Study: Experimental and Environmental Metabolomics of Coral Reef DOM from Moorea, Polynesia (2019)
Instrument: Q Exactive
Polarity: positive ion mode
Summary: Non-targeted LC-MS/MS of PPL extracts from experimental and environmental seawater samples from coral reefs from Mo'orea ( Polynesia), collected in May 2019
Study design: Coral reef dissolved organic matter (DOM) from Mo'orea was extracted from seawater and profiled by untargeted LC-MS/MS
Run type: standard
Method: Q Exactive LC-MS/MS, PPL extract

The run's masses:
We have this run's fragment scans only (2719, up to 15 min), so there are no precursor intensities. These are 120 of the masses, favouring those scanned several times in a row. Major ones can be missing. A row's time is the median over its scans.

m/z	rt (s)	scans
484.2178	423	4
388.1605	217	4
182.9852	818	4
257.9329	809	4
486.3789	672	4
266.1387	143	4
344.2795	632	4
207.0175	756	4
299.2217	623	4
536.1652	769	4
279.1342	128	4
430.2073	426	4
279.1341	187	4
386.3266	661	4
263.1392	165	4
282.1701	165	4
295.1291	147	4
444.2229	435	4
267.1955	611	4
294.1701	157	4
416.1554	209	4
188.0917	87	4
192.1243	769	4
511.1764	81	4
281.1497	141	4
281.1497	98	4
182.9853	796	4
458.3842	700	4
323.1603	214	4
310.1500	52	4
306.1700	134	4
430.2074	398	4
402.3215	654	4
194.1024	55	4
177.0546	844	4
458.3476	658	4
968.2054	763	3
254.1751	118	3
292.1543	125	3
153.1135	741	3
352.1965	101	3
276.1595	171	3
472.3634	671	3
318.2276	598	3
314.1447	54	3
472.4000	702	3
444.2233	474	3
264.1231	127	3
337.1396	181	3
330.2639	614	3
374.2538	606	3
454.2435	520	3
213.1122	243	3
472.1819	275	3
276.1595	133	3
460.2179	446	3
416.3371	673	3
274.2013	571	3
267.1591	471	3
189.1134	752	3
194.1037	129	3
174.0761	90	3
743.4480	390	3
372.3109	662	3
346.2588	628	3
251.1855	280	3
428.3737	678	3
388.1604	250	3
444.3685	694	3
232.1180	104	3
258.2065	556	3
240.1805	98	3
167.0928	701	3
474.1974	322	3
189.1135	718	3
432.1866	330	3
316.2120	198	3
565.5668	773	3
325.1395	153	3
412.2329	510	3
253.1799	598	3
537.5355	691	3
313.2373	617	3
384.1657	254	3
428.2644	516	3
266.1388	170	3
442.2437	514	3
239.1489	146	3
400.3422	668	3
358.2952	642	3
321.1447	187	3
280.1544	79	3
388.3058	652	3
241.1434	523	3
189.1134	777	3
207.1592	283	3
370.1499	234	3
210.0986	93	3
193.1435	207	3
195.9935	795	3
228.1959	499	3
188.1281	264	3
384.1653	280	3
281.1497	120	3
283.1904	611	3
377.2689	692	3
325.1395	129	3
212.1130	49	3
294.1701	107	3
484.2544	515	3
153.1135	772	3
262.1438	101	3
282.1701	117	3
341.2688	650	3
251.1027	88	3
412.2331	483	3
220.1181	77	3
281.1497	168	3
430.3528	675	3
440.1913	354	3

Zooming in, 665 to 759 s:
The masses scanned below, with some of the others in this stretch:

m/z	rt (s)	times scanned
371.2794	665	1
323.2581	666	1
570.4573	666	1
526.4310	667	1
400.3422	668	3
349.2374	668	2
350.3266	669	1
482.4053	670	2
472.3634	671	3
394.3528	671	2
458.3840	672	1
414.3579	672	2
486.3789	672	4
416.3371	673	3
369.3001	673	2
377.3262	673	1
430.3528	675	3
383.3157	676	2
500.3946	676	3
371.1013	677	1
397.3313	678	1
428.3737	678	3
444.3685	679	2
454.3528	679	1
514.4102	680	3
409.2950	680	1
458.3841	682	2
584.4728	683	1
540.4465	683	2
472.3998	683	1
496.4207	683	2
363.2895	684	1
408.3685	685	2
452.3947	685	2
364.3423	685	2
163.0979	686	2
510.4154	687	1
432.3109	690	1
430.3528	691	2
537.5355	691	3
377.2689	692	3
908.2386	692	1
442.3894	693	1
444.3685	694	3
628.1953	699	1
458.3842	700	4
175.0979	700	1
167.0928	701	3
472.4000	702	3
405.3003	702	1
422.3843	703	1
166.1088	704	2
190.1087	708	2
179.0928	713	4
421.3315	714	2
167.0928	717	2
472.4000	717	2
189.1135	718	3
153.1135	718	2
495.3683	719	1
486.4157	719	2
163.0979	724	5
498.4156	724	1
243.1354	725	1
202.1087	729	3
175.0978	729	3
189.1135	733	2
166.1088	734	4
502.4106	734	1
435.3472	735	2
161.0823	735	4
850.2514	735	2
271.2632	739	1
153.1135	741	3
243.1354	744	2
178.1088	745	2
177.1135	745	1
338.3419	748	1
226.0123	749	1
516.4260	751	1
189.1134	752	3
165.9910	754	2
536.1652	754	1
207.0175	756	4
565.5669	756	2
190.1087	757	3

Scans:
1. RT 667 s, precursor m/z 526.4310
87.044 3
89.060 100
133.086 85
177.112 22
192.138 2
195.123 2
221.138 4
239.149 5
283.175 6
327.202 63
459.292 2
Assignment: Ion C27H60NO8+, likely [M+NH4]+ of C27H56O8; structure open. Class: Organooxygen compounds.
Annotated peaks:
  239.149 C10H23O6+
  283.175 C12H27O7+
  327.202 C14H31O8+
Chance of each structure for C27H56O8 [M+NH4]+:
  CCCCCCCCCCCCCOCCOCCOCCOCCOCCOCCOCCO, p=0.19
  CCCCCCCCCCCC(C)OCCOCCOCCOCCOCCOCCOCCO (in silico), p=0.10
  something else, p=0.71

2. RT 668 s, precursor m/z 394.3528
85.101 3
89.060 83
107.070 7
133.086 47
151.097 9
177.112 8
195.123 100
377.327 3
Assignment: Ion C21H48NO5+, likely [M+NH4]+ of C21H44O5; structure open.
Annotated peaks:
  107.070 C4H11O3+
  151.097 C6H15O4+
  195.123 C8H19O5+
Chance of each structure for C21H44O5 [M+NH4]+:
  2-[2-[2-(2-tridecoxyethoxy)ethoxy]ethoxy]ethanol, CCCCCCCCCCCCCOCCOCCOCCOCCO, p=0.13
  2-[2-[2-(2-tridecan-7-yloxyethoxy)ethoxy]ethoxy]ethanol, CCCCCCC(CCCCCC)OCCOCCOCCOCCO, p=0.06
  CCCCCCCCCCCC(C)OCCOCCOCCOCCO (in silico), p=0.04
  something else, p=0.77

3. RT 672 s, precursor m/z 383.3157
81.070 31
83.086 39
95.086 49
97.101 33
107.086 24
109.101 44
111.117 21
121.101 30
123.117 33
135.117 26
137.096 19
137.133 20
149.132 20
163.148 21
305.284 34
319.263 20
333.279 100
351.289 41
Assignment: Ion C23H43O4+, likely [M+H]+ of C23H42O4; structure open.
Annotated peaks:
  81.070 C6H9+
  83.086 C6H11+
  95.086 C7H11+
  97.101 C7H13+
  107.086 C8H11+
  109.101 C8H13+
  111.117 C8H15+
  121.101 C9H13+
  123.117 C9H15+
  135.117 C10H15+
  137.096 C9H13O+
  137.133 C10H17+
  149.132 C11H17+
  163.148 C12H19+
  305.284 C21H37O+ (C2H6O3 lost)
  319.263 C21H35O2+
  333.279 C22H37O2+
  351.289 C22H39O3+ (CH4O lost)

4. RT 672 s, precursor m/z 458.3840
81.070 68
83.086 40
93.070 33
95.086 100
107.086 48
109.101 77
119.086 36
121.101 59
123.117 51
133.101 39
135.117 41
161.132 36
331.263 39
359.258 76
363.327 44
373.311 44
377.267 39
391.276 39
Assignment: Ion formula C26H52NO5+; adduct and structure open.
Annotated peaks:
  81.070 C6H9+
  83.086 C6H11+
  93.070 C7H9+
  95.086 C7H11+
  107.086 C8H11+
  109.101 C8H13+
  119.086 C9H11+
  121.101 C9H13+
  123.117 C9H15+
  133.101 C10H13+
  135.117 C10H15+
  161.132 C12H17+
  373.311 C25H41O2+

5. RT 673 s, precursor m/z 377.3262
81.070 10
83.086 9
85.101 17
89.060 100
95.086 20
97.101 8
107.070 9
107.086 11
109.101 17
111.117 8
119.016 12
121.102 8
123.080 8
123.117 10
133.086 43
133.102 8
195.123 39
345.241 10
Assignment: Comes out with scan 2, and together they fit one molecule, C21H44O5, as [M+NH4]+ there and [M+H]+ here. [M+H]+ of C21H44O5; a weak lead is 2-[2-[2-(2-tridecoxyethoxy)ethoxy]ethoxy]ethanol, CCCCCCCCCCCCCOCCOCCOCCOCCO or something close to it. Class: Organooxygen compounds.
Annotated peaks:
  81.070 C6H9+
  83.086 C6H11+
  85.101 C6H13+
  95.086 C7H11+
  97.101 C7H13+
  107.070 C4H11O3+
  107.086 C8H11+
  109.101 C8H13+
  111.117 C8H15+
  121.102 C9H13+
  123.080 C8H11O+
  123.117 C9H15+
  133.102 C10H13+
  195.123 C8H19O5+

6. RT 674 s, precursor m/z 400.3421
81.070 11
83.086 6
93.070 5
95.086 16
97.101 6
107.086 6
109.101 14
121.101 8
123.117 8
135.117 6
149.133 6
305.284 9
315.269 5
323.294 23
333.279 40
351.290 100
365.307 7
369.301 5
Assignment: Ion formula C23H46NO4+; adduct and structure open.
Annotated peaks:
  81.070 C6H9+
  83.086 C6H11+
  93.070 C7H9+
  95.086 C7H11+
  97.101 C7H13+
  107.086 C8H11+
  109.101 C8H13+
  121.101 C9H13+
  123.117 C9H15+
  135.117 C10H15+
  149.133 C11H17+
  305.284 C21H37O+
  315.269 C22H35O+
  323.294 C21H39O2+ (C2H7NO2 lost)
  333.279 C22H37O2+
  351.290 C22H39O3+
  369.301 C22H41O4+ (CH5N lost)

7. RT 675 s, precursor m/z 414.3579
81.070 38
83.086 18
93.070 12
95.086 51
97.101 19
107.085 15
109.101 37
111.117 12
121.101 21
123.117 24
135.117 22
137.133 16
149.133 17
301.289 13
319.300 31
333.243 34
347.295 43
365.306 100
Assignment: Ion C24H48NO4+, likely [M+NH4]+ of C24H44O4; structure open.
Annotated peaks:
  81.070 C6H9+
  83.086 C6H11+
  93.070 C7H9+
  95.086 C7H11+
  97.101 C7H13+
  107.085 C8H11+
  109.101 C8H13+
  111.117 C8H15+
  121.101 C9H13+
  123.117 C9H15+
  135.117 C10H15+
  137.133 C10H17+
  149.133 C11H17+
  301.289 C22H37+
  319.300 C22H39O+
  347.295 C23H39O2+
  365.306 C23H41O3+

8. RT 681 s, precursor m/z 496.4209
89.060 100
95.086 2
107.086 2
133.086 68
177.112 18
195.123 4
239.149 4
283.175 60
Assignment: Ion C26H58NO7+, likely [M+NH4]+ of C26H54O7; structure open. Class: Organooxygen compounds.
Annotated peaks:
  195.123 C8H19O5+
  239.149 C10H23O6+
  283.175 C12H27O7+

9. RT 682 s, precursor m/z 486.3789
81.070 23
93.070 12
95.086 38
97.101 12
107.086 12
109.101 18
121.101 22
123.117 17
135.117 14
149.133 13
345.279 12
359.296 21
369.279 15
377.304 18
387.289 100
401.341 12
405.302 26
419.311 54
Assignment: Ion C27H52NO6+, likely [M+NH4]+ of C27H48O6; structure open.
Annotated peaks:
  81.070 C6H9+
  93.070 C7H9+
  95.086 C7H11+
  97.101 C7H13+
  107.086 C8H11+
  109.101 C8H13+
  121.101 C9H13+
  123.117 C9H15+
  135.117 C10H15+
  149.133 C11H17+
  369.279 C25H37O2+
  387.289 C25H39O3+

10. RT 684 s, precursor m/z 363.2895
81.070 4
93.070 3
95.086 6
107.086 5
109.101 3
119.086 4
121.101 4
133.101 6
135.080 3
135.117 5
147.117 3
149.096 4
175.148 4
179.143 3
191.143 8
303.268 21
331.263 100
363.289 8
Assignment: Ion formula C23H39O3+; adduct and structure open.
Annotated peaks:
  95.086 C7H11+
  107.086 C8H11+
  119.086 C9H11+
  121.101 C9H13+
  133.101 C10H13+
  135.117 C10H15+
  175.148 C13H19+
  191.143 C13H19O+
  303.268 C21H35O+ (C2H4O2 lost)
  331.263 C22H35O2+ (CH4O lost)
  363.289 C23H39O3+ precursor

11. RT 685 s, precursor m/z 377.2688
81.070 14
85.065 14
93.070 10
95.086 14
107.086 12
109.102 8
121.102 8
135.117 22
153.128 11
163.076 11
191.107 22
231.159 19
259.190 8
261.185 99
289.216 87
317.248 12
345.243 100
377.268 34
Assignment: Ion formula C23H37O4+; adduct and structure open.
Annotated peaks:
  81.070 C6H9+
  85.065 C5H9O+
  93.070 C7H9+
  95.086 C7H11+
  107.086 C8H11+
  109.102 C8H13+
  121.102 C9H13+
  135.117 C10H15+
  153.128 C10H17O+
  163.076 C10H11O2+
  191.107 C12H15O2+
  231.159 C12H23O4+
  259.190 C14H27O4+
  261.185 C17H25O2+
  289.216 C19H29O2+ (C4H8O2 lost)
  317.248 C21H33O2+ (C2H4O2 lost)
  345.243 C22H33O3+ (CH4O lost)
  377.268 C23H37O4+ precursor

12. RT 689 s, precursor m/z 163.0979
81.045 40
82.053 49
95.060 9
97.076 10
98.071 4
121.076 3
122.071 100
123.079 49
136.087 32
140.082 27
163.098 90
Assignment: Ion formula C8H11N4+; adduct and structure open.
Annotated peaks:
  81.045 C4H5N2+ (C4H6N2 lost)
  95.060 C5H7N2+ (C3H4N2 lost)
  97.076 C5H9N2+ (C3H2N2 lost)
  122.071 C6H8N3+ (C2H3N lost)
  123.079 C6H9N3+•
  136.087 C7H10N3+ (HCN lost)
  163.098 C8H11N4+ precursor

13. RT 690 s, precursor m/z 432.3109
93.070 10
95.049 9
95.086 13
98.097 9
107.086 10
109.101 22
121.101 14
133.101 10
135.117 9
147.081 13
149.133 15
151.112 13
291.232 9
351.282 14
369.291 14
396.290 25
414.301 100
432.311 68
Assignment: Ion formula C26H42NO4+; adduct and structure open.
Annotated peaks:
  93.070 C7H9+
  95.049 C6H7O+
  95.086 C7H11+
  98.097 C6H12N+
  107.086 C8H11+
  109.101 C8H13+
  121.101 C9H13+
  133.101 C10H13+
  135.117 C10H15+
  147.081 C10H11O+
  149.133 C11H17+
  151.112 C10H15O+
  291.232 C19H31O2+
  396.290 C26H38NO2+ (2 H2O lost)
  414.301 C26H40NO3+ (H2O lost)
  432.311 C26H42NO4+ precursor

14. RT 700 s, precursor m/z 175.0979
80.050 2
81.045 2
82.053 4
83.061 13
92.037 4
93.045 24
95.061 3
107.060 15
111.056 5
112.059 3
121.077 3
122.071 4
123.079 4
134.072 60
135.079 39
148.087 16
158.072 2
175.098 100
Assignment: Ion formula C9H11N4+; adduct and structure open.
Annotated peaks:
  83.061 C4H7N2+ (C5H4N2 lost)
  93.045 C5H5N2+ (C4H6N2 lost)
  95.061 C5H7N2+ (C4H4N2 lost)
  107.060 C6H7N2+ (C3H4N2 lost)
  121.077 C7H9N2+ (C2H2N2 lost)
  122.071 C6H8N3+ (C3H3N lost)
  134.072 C7H8N3+ (C2H3N lost)
  135.079 C7H9N3+•
  148.087 C8H10N3+ (HCN lost)
  158.072 C9H8N3+ (NH3 lost)
  175.098 C9H11N4+ precursor

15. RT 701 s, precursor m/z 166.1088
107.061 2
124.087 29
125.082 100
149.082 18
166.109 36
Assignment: Ion formula C7H12N5+; adduct and structure open.
Annotated peaks:
  124.087 C6H10N3+ (CH2N2 lost)
  125.082 C5H9N4+ (C2H3N lost)
  149.082 C7H9N4+ (NH3 lost)
  166.109 C7H12N5+ precursor

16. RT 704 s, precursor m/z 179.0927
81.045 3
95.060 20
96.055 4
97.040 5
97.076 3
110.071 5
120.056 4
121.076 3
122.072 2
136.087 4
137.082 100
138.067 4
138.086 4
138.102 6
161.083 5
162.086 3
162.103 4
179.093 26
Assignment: Ion formula C8H11N4O+; adduct and structure open.
Annotated peaks:
  95.060 C5H7N2+ (C3H4N2O lost)
  96.055 C4H6N3+ (C4H5NO lost)
  97.040 C4H5N2O+ (C4H6N2 lost)
  110.071 C5H8N3+ (C3H3NO lost)
  136.087 C7H10N3+ (HNCO lost)
  137.082 C6H9N4+ (C2H2O lost)
  161.083 C8H9N4+ (H2O lost)
  179.093 C8H11N4O+ precursor

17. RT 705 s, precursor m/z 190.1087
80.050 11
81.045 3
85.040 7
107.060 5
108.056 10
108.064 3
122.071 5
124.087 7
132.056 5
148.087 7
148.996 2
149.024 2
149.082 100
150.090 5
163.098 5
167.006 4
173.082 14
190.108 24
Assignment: Ion formula C9H12N5+; adduct and structure open.
Annotated peaks:
  80.050 C5H6N+
  107.060 C6H7N2+ (C3H5N3 lost)
  108.056 C5H6N3+ (C4H6N2 lost)
  122.071 C6H8N3+ (C3H4N2 lost)
  124.087 C6H10N3+ (C3H2N2 lost)
  132.056 C7H6N3+ (C2H6N2 lost)
  148.087 C8H10N3+ (CH2N2 lost)
  149.082 C7H9N4+ (C2H3N lost)
  163.098 C8H11N4+ (HCN lost)
  173.082 C9H9N4+ (NH3 lost)
  190.108 C9H12N5+ precursor

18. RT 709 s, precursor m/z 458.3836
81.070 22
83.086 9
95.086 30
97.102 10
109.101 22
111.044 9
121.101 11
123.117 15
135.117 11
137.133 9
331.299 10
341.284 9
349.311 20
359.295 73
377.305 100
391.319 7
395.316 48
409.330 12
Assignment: Ion C26H52NO5+, likely [M+NH4]+ of C26H48O5; structure open.
Annotated peaks:
  81.070 C6H9+
  83.086 C6H11+
  95.086 C7H11+
  97.102 C7H13+
  109.101 C8H13+
  111.044 C6H7O2+
  121.101 C9H13+
  123.117 C9H15+
  135.117 C10H15+
  137.133 C10H17+
  331.299 C23H39O+
  341.284 C24H37O+
  349.311 C23H41O2+
  359.295 C24H39O2+
  377.305 C24H41O3+
  395.316 C24H43O4+
  409.330 C25H45O4+

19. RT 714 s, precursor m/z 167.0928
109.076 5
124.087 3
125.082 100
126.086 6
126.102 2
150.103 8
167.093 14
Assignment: Ion C7H11N4O+, likely [M+H]+ of C7H10N4O; structure open. Class: Organonitrogen compounds.
Annotated peaks:
  109.076 C6H9N2+ (CH2N2O lost)
  125.082 C5H9N4+ (C2H2O lost)
  167.093 C7H11N4O+ precursor
Chance of each structure for C7H10N4O [M+H]+:
  CC(=O)Nc1nc(C)nc(C)n1 (in silico), p=0.06
  CC(=O)Nc1nnc(C)c(C)n1 (in silico), p=0.05
  N-[6-(methylamino)pyrimidin-4-yl]acetamide, CNc1cc(NC(C)=O)ncn1, p=0.04
  something else, p=0.85

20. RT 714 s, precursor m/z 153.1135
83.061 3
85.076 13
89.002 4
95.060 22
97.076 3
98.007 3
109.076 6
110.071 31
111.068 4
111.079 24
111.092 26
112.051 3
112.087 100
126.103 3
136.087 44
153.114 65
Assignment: Ion formula C7H13N4+; adduct and structure open.
Annotated peaks:
  85.076 C4H9N2+ (C3H4N2 lost)
  95.060 C5H7N2+ (C2H6N2 lost)
  109.076 C6H9N2+ (CH4N2 lost)
  110.071 C5H8N3+ (C2H5N lost)
  111.068 C4H7N4+ (C3H6 lost)
  111.092 C6H11N2+ (CH2N2 lost)
  112.087 C5H10N3+ (C2H3N lost)
  136.087 C7H10N3+ (NH3 lost)
  153.114 C7H13N4+ precursor

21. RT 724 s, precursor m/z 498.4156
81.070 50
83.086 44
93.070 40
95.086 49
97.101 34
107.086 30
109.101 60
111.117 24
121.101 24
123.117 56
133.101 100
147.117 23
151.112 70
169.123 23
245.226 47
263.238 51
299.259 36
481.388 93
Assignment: Ion C29H56NO5+, likely [M+NH4]+ of C29H52O5; structure open.
Annotated peaks:
  81.070 C6H9+
  83.086 C6H11+
  93.070 C7H9+
  95.086 C7H11+
  97.101 C7H13+
  107.086 C8H11+
  109.101 C8H13+
  111.117 C8H15+
  121.101 C9H13+
  123.117 C9H15+
  133.101 C10H13+
  147.117 C11H15+
  151.112 C10H15O+
  169.123 C10H17O2+
  245.226 C18H29+
  263.238 C18H31O+
  299.259 C18H35O3+
  481.388 C29H53O5+ (NH3 lost)

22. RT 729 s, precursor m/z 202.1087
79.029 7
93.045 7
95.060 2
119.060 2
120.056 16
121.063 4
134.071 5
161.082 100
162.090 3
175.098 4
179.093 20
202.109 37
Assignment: Ion formula C10H12N5+; adduct and structure open.
Annotated peaks:
  79.029 C4H3N2+
  93.045 C5H5N2+
  120.056 C6H6N3+ (C4H6N2 lost)
  134.071 C7H8N3+ (C3H4N2 lost)
  161.082 C8H9N4+ (C2H3N lost)
  202.109 C10H12N5+ precursor

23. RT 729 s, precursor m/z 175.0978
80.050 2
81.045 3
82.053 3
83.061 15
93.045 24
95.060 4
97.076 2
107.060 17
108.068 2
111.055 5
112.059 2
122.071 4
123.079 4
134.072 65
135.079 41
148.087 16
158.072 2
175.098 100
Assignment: Ion formula C9H11N4+; adduct and structure open.
Annotated peaks:
  81.045 C4H5N2+ (C5H6N2 lost)
  83.061 C4H7N2+ (C5H4N2 lost)
  93.045 C5H5N2+ (C4H6N2 lost)
  95.060 C5H7N2+ (C4H4N2 lost)
  107.060 C6H7N2+ (C3H4N2 lost)
  122.071 C6H8N3+ (C3H3N lost)
  134.072 C7H8N3+ (C2H3N lost)
  135.079 C7H9N3+•
  148.087 C8H10N3+ (HCN lost)
  175.098 C9H11N4+ precursor

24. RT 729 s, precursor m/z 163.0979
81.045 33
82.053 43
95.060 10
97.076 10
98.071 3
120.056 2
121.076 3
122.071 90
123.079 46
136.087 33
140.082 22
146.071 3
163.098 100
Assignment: Ion formula C8H11N4+; adduct and structure open.
Annotated peaks:
  81.045 C4H5N2+ (C4H6N2 lost)
  95.060 C5H7N2+ (C3H4N2 lost)
  97.076 C5H9N2+ (C3H2N2 lost)
  122.071 C6H8N3+ (C2H3N lost)
  123.079 C6H9N3+•
  136.087 C7H10N3+ (HCN lost)
  163.098 C8H11N4+ precursor

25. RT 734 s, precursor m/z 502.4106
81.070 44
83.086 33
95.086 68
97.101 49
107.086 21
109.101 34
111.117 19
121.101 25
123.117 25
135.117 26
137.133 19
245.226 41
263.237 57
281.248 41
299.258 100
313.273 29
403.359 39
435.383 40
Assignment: Ion C28H56NO6+, likely [M+NH4]+ of C28H52O6; structure open.
Annotated peaks:
  81.070 C6H9+
  83.086 C6H11+
  95.086 C7H11+
  97.101 C7H13+
  107.086 C8H11+
  109.101 C8H13+
  111.117 C8H15+
  121.101 C9H13+
  123.117 C9H15+
  135.117 C10H15+
  137.133 C10H17+
  245.226 C18H29+
  263.237 C18H31O+
  281.248 C18H33O2+
  299.258 C18H35O3+
  403.359 C27H47O2+

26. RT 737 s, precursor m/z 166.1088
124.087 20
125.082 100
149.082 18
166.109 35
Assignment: Ion formula C7H12N5+; adduct and structure open.
Annotated peaks:
  124.087 C6H10N3+ (CH2N2 lost)
  125.082 C5H9N4+ (C2H3N lost)
  149.082 C7H9N4+ (NH3 lost)
  166.109 C7H12N5+ precursor

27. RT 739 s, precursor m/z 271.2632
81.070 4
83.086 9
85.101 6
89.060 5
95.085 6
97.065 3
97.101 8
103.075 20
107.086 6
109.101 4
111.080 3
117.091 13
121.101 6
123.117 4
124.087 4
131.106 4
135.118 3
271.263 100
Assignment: Ion C17H35O2+, likely [M+H]+ of C17H34O2; structure open.
Annotated peaks:
  81.070 C6H9+
  83.086 C6H11+
  85.101 C6H13+
  95.085 C7H11+
  97.065 C6H9O+
  97.101 C7H13+
  103.075 C5H11O2+
  107.086 C8H11+
  109.101 C8H13+
  111.080 C7H11O+
  117.091 C6H13O2+
  121.101 C9H13+
  123.117 C9H15+
  131.106 C7H15O2+
  135.118 C10H15+
  271.263 C17H35O2+ precursor

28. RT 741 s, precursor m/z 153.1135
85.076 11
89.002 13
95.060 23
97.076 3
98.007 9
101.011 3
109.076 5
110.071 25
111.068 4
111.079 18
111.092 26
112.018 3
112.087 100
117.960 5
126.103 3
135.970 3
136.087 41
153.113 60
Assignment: Ion formula C7H13N4+; adduct and structure open.
Annotated peaks:
  85.076 C4H9N2+ (C3H4N2 lost)
  95.060 C5H7N2+ (C2H6N2 lost)
  109.076 C6H9N2+ (CH4N2 lost)
  110.071 C5H8N3+ (C2H5N lost)
  111.092 C6H11N2+ (CH2N2 lost)
  112.087 C5H10N3+ (C2H3N lost)
  136.087 C7H10N3+ (NH3 lost)
  153.113 C7H13N4+ precursor

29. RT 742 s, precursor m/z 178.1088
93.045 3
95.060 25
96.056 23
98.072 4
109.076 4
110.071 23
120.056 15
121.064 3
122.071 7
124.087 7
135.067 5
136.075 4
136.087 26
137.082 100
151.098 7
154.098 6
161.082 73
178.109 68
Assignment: Ion formula C8H12N5+; adduct and structure open.
Annotated peaks:
  95.060 C5H7N2+ (C3H5N3 lost)
  96.056 C4H6N3+ (C4H6N2 lost)
  109.076 C6H9N2+ (C2H3N3 lost)
  110.071 C5H8N3+ (C3H4N2 lost)
  120.056 C6H6N3+ (C2H6N2 lost)
  122.071 C6H8N3+ (C2H4N2 lost)
  124.087 C6H10N3+ (C2H2N2 lost)
  135.067 C6H7N4+ (C2H5N lost)
  136.087 C7H10N3+ (CH2N2 lost)
  137.082 C6H9N4+ (C2H3N lost)
  151.098 C7H11N4+ (HCN lost)
  161.082 C8H9N4+ (NH3 lost)
  178.109 C8H12N5+ precursor

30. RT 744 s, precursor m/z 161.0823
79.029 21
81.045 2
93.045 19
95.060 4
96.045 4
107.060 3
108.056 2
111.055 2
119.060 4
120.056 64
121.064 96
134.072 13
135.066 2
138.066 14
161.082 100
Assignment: Ion formula C8H9N4+; adduct and structure open.
Annotated peaks:
  79.029 C4H3N2+ (C4H6N2 lost)
  93.045 C5H5N2+ (C3H4N2 lost)
  120.056 C6H6N3+ (C2H3N lost)
  121.064 C6H7N3+•
  134.072 C7H8N3+ (HCN lost)
  161.082 C8H9N4+ precursor

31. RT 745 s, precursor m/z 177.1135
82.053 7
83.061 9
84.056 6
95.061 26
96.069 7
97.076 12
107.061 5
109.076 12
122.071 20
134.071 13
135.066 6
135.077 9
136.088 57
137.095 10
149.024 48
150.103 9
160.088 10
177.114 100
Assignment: Ion formula C9H13N4+; adduct and structure open.
Annotated peaks:
  83.061 C4H7N2+ (C5H6N2 lost)
  84.056 C3H6N3+ (C6H7N lost)
  95.061 C5H7N2+ (C4H6N2 lost)
  97.076 C5H9N2+ (C4H4N2 lost)
  107.061 C6H7N2+ (C3H6N2 lost)
  109.076 C6H9N2+ (C3H4N2 lost)
  122.071 C6H8N3+ (C3H5N lost)
  134.071 C7H8N3+ (C2H5N lost)
  135.066 C6H7N4+ (C3H6 lost)
  136.088 C7H10N3+ (C2H3N lost)
  137.095 C7H11N3+•
  150.103 C8H12N3+ (HCN lost)
  160.088 C9H10N3+ (NH3 lost)
  177.114 C9H13N4+ precursor

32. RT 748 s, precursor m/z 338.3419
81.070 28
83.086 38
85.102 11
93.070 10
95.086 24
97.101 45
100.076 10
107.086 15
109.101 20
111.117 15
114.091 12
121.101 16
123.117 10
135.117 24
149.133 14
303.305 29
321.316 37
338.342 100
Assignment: Ion C22H44NO+, likely [M+H]+ of C22H43NO; structure open. Class: Fatty Acyls.
Annotated peaks:
  81.070 C6H9+
  83.086 C6H11+
  85.102 C6H13+
  93.070 C7H9+
  95.086 C7H11+
  97.101 C7H13+
  100.076 C5H10NO+
  107.086 C8H11+
  109.101 C8H13+
  111.117 C8H15+
  114.091 C6H12NO+
  121.101 C9H13+
  123.117 C9H15+
  135.117 C10H15+
  149.133 C11H17+
  303.305 C22H39+ (H2O + NH3 lost)
  321.316 C22H41O+ (NH3 lost)
  338.342 C22H44NO+ precursor

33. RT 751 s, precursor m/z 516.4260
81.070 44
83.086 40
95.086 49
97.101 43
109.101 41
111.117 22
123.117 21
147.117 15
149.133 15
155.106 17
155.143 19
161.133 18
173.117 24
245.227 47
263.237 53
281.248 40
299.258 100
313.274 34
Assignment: Ion C29H58NO6+, likely [M+NH4]+ of C29H54O6; structure open.
Annotated peaks:
  81.070 C6H9+
  83.086 C6H11+
  95.086 C7H11+
  97.101 C7H13+
  109.101 C8H13+
  111.117 C8H15+
  123.117 C9H15+
  147.117 C11H15+
  149.133 C11H17+
  155.106 C9H15O2+
  155.143 C10H19O+
  161.133 C12H17+
  173.117 C9H17O3+
  245.227 C18H29+
  263.237 C18H31O+
  281.248 C18H33O2+
  299.258 C18H35O3+
  313.274 C19H37O3+

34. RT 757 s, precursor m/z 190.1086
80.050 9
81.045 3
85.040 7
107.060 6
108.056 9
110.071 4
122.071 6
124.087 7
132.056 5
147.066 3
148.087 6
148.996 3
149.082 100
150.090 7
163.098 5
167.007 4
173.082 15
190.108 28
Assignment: Ion formula C9H12N5+; adduct and structure open.
Annotated peaks:
  80.050 C5H6N+
  107.060 C6H7N2+ (C3H5N3 lost)
  108.056 C5H6N3+ (C4H6N2 lost)
  110.071 C5H8N3+ (C4H4N2 lost)
  122.071 C6H8N3+ (C3H4N2 lost)
  124.087 C6H10N3+ (C3H2N2 lost)
  132.056 C7H6N3+ (C2H6N2 lost)
  148.087 C8H10N3+ (CH2N2 lost)
  149.082 C7H9N4+ (C2H3N lost)
  163.098 C8H11N4+ (HCN lost)
  173.082 C9H9N4+ (NH3 lost)
  190.108 C9H12N5+ precursor

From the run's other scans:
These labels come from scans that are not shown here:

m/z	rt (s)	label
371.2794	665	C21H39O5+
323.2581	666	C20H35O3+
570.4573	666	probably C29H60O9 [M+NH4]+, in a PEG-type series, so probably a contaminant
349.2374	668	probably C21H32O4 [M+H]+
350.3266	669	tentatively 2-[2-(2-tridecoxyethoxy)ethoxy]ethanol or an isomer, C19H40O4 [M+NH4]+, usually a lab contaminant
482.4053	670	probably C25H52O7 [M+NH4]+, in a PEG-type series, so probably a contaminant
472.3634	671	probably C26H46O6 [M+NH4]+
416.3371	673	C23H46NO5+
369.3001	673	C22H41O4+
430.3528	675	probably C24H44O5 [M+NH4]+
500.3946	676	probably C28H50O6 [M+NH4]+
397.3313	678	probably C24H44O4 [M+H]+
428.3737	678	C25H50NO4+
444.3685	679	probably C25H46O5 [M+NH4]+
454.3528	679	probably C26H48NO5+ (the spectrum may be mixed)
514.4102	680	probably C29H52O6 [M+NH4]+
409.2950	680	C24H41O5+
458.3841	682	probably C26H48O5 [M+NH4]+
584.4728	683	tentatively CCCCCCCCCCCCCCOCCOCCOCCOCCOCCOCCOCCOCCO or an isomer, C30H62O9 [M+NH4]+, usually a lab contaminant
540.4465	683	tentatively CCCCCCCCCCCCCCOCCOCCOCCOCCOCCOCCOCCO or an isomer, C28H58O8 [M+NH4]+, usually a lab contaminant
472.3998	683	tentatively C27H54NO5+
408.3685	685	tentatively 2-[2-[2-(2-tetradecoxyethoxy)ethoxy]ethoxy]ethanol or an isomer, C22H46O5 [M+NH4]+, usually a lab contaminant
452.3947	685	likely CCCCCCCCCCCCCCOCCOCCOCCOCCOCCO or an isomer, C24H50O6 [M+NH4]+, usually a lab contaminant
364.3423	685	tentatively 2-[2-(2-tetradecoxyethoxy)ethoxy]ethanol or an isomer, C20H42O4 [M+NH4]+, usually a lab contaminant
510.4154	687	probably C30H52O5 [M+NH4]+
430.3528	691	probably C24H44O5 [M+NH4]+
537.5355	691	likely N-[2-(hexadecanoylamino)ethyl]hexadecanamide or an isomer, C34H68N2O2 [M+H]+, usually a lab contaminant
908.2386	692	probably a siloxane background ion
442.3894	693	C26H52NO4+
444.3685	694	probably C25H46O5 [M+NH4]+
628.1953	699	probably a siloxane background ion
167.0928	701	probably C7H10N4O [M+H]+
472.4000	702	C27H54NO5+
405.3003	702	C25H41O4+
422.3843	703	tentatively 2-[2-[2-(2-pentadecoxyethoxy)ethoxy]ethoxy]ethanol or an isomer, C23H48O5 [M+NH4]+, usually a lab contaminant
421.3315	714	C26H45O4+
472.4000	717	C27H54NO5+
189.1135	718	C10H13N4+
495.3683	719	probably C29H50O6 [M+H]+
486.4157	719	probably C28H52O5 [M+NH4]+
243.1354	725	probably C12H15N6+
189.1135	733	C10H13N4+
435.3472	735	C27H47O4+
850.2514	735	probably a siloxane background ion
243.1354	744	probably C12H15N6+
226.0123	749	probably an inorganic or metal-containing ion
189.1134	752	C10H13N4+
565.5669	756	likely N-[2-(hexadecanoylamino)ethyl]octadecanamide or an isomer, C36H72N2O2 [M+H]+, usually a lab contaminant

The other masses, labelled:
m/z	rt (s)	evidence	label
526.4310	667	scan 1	probably C27H56O8 [M+NH4]+, in a PEG-type series, so probably a contaminant
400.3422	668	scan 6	C23H46NO4+
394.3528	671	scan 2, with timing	probably [M+NH4]+ of the molecule that gives 377.3262 (C21H44O5), usually a lab contaminant
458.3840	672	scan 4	C26H52NO5+
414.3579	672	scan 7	probably C24H44O4 [M+NH4]+
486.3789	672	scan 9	probably C27H48O6 [M+NH4]+
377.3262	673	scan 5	tentatively 2-[2-[2-(2-tridecoxyethoxy)ethoxy]ethoxy]ethanol or an isomer, C21H44O5 [M+H]+, usually a lab contaminant
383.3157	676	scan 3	probably C23H42O4 [M+H]+
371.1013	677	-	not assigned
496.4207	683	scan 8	probably C26H54O7 [M+NH4]+, in a PEG-type series, so probably a contaminant
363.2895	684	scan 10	C23H39O3+
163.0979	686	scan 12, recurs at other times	C8H11N4+ (perhaps background, or a peak's tail)
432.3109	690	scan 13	C26H42NO4+
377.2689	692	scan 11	C23H37O4+
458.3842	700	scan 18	probably C26H48O5 [M+NH4]+
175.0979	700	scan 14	C9H11N4+
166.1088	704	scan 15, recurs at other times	C7H12N5+ (perhaps background, or a peak's tail)
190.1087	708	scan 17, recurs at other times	C9H12N5+ (perhaps background, or a peak's tail)
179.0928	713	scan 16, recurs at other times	C8H11N4O+ (perhaps background, or a peak's tail)
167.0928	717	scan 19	probably C7H10N4O [M+H]+
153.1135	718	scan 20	C7H13N4+
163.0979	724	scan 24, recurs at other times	C8H11N4+ (perhaps background, or a peak's tail)
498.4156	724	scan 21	probably C29H52O5 [M+NH4]+
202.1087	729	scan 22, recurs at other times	C10H12N5+ (perhaps background, or a peak's tail)
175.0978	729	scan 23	C9H11N4+
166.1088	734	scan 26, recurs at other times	C7H12N5+ (perhaps background, or a peak's tail)
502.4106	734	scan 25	probably C28H52O6 [M+NH4]+
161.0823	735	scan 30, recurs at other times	C8H9N4+ (perhaps background, or a peak's tail)
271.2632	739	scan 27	probably C17H34O2 [M+H]+
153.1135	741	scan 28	C7H13N4+
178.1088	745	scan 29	C8H12N5+
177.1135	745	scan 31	C9H13N4+
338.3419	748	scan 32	probably C22H43NO [M+H]+
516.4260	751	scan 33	probably C29H54O6 [M+NH4]+
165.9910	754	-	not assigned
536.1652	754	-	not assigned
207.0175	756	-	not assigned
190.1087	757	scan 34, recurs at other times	C9H12N5+ (perhaps background, or a peak's tail)

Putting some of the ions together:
- At 673 s, 2 masses probably come from one molecule, tentatively 2-[2-[2-(2-tridecoxyethoxy)ethoxy]ethoxy]ethanol or an isomer (C21H44O5), usually a lab contaminant: 377.3262 [M+H]+ and 394.3528 [M+NH4]+.